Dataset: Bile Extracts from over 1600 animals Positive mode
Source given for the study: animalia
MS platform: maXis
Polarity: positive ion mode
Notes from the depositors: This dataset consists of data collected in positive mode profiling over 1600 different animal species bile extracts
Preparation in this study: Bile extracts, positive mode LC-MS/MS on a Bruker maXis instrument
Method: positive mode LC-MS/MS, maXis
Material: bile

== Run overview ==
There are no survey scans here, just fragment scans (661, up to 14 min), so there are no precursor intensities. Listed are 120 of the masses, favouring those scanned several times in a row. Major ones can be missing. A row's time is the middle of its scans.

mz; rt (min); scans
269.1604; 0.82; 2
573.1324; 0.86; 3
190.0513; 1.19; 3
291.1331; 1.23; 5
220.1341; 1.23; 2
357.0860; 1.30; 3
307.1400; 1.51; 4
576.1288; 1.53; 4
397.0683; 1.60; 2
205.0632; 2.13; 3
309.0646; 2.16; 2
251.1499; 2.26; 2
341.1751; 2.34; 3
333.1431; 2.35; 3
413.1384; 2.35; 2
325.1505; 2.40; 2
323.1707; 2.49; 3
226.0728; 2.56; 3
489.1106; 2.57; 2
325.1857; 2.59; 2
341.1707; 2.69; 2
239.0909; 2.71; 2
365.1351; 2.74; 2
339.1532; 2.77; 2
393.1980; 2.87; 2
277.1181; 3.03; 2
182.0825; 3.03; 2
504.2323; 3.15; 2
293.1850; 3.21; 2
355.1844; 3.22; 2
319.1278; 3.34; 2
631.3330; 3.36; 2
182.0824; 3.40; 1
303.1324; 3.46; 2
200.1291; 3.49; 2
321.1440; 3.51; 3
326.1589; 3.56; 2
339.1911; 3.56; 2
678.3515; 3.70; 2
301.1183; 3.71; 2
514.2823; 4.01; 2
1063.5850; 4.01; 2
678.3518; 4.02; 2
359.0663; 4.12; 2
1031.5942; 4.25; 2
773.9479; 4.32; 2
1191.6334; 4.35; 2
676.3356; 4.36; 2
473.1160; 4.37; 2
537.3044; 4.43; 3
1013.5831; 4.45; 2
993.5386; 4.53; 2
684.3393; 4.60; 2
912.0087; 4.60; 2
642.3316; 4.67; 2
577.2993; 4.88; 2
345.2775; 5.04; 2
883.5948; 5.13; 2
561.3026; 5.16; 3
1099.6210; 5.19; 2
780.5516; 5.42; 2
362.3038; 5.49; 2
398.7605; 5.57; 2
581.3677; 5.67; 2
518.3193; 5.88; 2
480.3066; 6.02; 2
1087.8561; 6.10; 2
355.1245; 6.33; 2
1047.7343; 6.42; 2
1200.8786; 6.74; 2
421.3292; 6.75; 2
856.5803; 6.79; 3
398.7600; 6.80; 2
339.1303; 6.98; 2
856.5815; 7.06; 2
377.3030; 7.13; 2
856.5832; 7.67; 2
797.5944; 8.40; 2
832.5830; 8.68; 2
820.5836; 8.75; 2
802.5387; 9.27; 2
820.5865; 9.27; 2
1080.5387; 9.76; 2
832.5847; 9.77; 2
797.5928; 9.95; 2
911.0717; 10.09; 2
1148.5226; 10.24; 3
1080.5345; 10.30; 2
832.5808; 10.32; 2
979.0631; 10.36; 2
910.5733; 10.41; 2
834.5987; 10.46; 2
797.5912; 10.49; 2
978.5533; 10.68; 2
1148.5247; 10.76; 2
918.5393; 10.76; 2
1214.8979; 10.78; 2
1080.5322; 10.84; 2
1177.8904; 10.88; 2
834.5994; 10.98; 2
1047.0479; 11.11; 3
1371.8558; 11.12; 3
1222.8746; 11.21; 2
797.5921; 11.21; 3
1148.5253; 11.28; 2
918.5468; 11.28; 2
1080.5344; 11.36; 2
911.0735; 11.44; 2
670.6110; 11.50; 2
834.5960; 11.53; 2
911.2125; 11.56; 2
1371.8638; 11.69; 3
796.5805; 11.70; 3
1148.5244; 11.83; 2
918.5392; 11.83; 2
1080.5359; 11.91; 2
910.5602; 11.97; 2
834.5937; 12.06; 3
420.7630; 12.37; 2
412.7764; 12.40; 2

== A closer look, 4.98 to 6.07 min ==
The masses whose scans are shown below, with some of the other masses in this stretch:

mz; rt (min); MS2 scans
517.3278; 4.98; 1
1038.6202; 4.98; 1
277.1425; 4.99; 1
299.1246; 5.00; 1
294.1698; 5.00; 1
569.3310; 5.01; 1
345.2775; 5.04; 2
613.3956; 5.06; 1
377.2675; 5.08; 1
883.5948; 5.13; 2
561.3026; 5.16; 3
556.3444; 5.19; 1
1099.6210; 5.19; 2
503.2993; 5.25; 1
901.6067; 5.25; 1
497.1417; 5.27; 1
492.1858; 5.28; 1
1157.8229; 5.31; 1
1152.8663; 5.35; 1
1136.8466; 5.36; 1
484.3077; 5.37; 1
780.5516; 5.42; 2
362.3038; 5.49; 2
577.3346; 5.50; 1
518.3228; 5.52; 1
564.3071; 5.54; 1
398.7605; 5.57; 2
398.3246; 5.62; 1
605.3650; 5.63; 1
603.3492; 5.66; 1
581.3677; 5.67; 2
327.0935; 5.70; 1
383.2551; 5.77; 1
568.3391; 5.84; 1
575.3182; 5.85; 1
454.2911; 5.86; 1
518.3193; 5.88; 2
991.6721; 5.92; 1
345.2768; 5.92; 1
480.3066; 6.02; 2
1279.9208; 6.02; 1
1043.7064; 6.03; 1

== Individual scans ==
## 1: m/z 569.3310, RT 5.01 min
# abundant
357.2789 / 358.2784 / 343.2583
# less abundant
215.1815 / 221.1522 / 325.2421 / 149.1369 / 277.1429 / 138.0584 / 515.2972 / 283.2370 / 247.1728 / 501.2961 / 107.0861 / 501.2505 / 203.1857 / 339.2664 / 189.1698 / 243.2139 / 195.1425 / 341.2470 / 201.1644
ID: Tentatively CC(CCC(=O)O)C1CCC2C3C(O)CC4CC(OC5OC(C(=O)O)C(O)C(O)C5O)CCC4(C)C3CCC12C or a related isomer (C30H48O10, [M+H]+).

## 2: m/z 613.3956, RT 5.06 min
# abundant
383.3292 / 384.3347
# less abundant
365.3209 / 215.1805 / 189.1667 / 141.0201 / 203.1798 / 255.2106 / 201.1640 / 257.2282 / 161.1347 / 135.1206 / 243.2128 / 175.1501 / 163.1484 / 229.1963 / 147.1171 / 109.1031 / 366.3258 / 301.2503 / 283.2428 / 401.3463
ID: The ion is C33H57O10+. This scan alone may not settle the call.

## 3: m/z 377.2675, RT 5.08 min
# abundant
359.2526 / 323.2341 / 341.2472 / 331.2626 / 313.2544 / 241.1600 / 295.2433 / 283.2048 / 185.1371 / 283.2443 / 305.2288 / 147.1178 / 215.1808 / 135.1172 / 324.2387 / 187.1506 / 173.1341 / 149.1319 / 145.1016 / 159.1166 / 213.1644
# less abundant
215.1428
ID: The ion is C23H37O4+.

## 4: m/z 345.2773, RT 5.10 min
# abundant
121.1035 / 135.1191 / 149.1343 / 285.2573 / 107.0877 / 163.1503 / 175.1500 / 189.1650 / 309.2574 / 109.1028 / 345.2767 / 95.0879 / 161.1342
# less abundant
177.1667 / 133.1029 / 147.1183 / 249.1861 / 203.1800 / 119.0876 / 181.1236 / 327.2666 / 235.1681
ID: Losses from the precursor: 2 H2O to 309.2574, C2H4O2 to 285.2573. No formula scored well. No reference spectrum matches.

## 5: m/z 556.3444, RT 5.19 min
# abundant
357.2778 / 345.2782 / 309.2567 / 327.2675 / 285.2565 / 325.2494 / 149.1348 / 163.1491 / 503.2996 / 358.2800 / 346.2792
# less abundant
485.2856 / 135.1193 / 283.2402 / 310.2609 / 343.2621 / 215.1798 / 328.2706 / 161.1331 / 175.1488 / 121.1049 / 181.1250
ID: Ion formula probably C29H50NO9+.

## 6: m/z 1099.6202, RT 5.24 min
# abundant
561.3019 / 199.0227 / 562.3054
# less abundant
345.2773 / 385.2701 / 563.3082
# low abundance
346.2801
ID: The ion is C58H92NaO18+. Another ion of the same compound would help confirm this. Much of the strong signal is not assigned to this ion.

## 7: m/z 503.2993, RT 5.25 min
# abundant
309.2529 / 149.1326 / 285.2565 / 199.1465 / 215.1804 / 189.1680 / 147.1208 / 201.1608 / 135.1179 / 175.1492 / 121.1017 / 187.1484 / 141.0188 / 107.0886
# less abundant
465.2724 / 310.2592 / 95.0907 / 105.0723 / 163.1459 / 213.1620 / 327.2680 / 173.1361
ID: Ion formula probably C29H43O7+.

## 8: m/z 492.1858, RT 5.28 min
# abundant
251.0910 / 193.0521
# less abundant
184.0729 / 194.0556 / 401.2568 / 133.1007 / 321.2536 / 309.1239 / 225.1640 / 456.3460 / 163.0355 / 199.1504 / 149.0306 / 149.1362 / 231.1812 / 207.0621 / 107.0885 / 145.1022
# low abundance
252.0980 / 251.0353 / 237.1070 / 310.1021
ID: The ion is C24H30NO10+. This scan alone may not settle the call.
Annotated peaks: 133.1007 C10H13+; 145.1022 C11H13+; 193.0521 C13H7NO+•; 225.1640 C17H21+; 251.0910 C13H15O5+

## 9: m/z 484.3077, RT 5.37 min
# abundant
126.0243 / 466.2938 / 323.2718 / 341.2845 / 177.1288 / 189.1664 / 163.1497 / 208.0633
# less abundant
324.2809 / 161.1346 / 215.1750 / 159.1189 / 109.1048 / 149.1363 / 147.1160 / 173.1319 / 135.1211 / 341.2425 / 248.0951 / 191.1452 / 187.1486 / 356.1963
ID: The ion is C26H46NO5S+. This scan alone may not settle the call.

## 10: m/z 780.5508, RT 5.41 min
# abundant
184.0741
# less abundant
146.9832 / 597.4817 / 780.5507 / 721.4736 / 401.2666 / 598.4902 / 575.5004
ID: Ion formula probably C42H80NNaO8P+. Class: Glycerophospholipids.
Annotated peaks: 575.5004 C35H68NaO4+; 780.5507 C42H80NNaO8P+ (precursor)

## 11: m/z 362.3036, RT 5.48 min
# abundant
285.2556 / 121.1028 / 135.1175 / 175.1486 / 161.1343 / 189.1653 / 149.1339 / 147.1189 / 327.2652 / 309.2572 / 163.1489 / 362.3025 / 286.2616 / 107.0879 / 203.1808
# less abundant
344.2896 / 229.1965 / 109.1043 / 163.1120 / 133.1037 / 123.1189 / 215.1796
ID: The ion is C23H40NO2+.

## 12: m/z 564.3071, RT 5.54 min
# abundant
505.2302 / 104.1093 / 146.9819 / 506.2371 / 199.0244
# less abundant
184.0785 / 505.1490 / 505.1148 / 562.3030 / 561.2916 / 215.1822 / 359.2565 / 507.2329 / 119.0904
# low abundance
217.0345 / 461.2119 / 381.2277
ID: Ion formula probably C28H48NNaO7P+. Another ion of the same compound would help confirm this.

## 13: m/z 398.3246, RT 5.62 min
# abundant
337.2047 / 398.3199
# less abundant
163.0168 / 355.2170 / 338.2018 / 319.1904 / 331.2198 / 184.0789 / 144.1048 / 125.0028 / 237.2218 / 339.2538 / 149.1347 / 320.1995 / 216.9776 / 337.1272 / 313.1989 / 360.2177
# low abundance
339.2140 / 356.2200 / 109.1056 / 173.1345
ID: Ion formula probably C23H44NO4+. This scan alone may not settle the call. Much of the strong signal is not assigned to this ion.

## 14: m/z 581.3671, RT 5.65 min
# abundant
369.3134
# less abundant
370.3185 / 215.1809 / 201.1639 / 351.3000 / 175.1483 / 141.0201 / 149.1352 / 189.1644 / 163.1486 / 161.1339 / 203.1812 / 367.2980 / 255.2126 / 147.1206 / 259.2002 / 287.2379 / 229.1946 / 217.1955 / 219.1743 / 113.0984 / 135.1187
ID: Ion formula probably C32H53O9+. This scan alone may not settle the call.

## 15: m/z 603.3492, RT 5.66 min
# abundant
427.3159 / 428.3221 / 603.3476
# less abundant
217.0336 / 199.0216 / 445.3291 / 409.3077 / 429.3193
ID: Ion formula probably C32H52NaO9+. This scan alone may not settle the call.

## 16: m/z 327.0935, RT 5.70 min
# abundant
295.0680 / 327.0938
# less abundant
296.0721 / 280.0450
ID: Likely formula C15H13F3N2O3 ([M+H]+, ion C15H14F3N2O3+).
Annotated peaks: 295.0680 C14H10F3N2O2+ loss of CH4O; 327.0938 C15H14F3N2O3+ (precursor)
Possible structures for C15H13F3N2O3 [M+H]+ (probability): COC(=O)c1cccnc1Nc1ccc(OC)c(C(F)(F)F)c1, p=0.46; other, p=0.54

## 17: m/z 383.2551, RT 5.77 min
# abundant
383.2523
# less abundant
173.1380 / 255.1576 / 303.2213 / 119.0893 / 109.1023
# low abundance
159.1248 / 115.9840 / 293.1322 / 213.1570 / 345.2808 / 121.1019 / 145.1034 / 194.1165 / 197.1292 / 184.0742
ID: Small ions: 121.1019 C9H13+, 109.1023 C8H13+. No formula scored well. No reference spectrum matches.

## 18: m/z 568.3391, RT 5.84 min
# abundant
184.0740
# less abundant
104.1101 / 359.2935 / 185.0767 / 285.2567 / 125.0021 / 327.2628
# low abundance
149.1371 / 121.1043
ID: Tentatively the lipid LPC 22:6 (C30H50NO7P, [M+H]+).
Annotated peaks: 184.0740 C5H15NO4P+; 285.2567 C21H33+; 359.2935 C24H39O2+

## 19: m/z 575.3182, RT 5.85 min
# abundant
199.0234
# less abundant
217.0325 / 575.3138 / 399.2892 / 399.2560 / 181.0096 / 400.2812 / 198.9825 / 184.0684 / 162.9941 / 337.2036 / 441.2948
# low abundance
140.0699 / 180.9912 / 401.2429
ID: Tentatively lithocholoyl-3-O-(beta-glucuronate), CC(CCC(=O)O)C1CCC2C3CCC4CC(OC5OC(C(=O)O)C(O)C(O)C5O)CCC4(C)C3CCC12C or a related isomer (C30H48O9, [M+Na]+).
Annotated peaks: 199.0234 C8H7O6+; 217.0325 C6H10NaO7+; 337.2036 C19H29O5+; 399.2560 C25H35O4+; 575.3138 C30H48NaO9+ (precursor)

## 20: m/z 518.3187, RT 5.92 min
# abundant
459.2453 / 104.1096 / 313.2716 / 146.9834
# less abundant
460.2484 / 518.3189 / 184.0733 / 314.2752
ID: The ion is C24H50NNaO7P+. This scan alone may not settle the call.

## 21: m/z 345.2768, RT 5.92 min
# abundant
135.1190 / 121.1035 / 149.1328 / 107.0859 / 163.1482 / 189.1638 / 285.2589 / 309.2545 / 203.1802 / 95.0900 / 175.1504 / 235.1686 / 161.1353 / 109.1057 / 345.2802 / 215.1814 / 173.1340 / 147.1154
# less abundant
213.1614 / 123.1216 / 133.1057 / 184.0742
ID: Ion formula probably C23H37O2+. This scan alone may not settle the call.

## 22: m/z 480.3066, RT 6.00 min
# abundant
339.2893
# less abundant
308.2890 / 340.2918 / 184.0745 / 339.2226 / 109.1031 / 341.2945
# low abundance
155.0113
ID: The ion is C23H47NO7P+. Class: Glycerophospholipids. This scan alone may not settle the call.
Annotated peaks: 155.0113 C3H8O5P+; 184.0745 C5H15NO4P+; 339.2893 C21H39O3+ loss of C2H8NO4P

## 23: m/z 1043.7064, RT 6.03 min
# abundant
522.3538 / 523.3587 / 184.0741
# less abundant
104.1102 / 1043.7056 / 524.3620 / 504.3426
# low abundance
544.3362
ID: The ion is C52H105N2O14P2+. Much of the strong signal is not assigned to this ion.

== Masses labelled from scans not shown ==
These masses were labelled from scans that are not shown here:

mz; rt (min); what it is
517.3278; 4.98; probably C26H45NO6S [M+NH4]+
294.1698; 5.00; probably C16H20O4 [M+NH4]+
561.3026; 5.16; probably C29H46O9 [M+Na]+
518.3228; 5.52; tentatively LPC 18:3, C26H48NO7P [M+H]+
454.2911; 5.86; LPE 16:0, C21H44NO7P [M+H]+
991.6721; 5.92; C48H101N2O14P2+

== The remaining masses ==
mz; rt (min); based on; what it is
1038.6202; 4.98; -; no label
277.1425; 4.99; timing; probably [M+H]+ of the molecule that gives 294.1698 (C16H20O4)
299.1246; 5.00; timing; probably [M+Na]+ of the molecule that gives 294.1698 (C16H20O4)
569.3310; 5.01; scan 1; tentatively CC(CCC(=O)O)C1CCC2C3C(O)CC4CC(OC5OC(C(=O)O)C(O)C(O)C5O)CCC4(C)C3CCC12C or an isomer, C30H48O10 [M+H]+
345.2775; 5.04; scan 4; no label
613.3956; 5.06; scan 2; probably C33H57O10+
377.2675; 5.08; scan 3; probably C23H37O4+
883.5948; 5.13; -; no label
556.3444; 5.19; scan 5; tentatively C29H50NO9+
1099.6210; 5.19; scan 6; probably C58H92NaO18+ (the spectrum may be mixed)
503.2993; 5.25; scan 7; tentatively C29H43O7+
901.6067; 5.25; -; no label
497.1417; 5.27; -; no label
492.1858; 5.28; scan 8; probably C24H30NO10+
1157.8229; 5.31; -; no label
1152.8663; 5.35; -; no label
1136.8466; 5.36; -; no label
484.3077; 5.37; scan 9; probably C26H46NO5S+
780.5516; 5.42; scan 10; tentatively C42H80NNaO8P+
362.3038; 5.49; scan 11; probably C23H40NO2+
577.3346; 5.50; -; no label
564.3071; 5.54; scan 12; tentatively C28H48NNaO7P+
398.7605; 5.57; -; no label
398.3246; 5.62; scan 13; tentatively C23H44NO4+ (the spectrum may be mixed)
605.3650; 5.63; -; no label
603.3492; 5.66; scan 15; tentatively C32H52NaO9+
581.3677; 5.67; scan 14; tentatively C32H53O9+
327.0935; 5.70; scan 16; probably C15H13F3N2O3 [M+H]+
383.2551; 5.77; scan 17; no label
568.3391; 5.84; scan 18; tentatively LPC 22:6, C30H50NO7P [M+H]+
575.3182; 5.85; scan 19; tentatively lithocholoyl-3-O-(beta-glucuronate) or an isomer, C30H48O9 [M+Na]+
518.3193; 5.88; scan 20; probably C24H50NNaO7P+
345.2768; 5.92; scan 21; tentatively C23H37O2+
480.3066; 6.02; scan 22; probably C23H47NO7P+
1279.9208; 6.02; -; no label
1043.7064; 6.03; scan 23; probably C52H105N2O14P2+ (the spectrum may be mixed)

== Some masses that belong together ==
- At 5.00 min, 3 masses probably come from one molecule, C16H20O4: 294.1698 [M+NH4]+, 277.1425 [M+H]+ and 299.1246 [M+Na]+.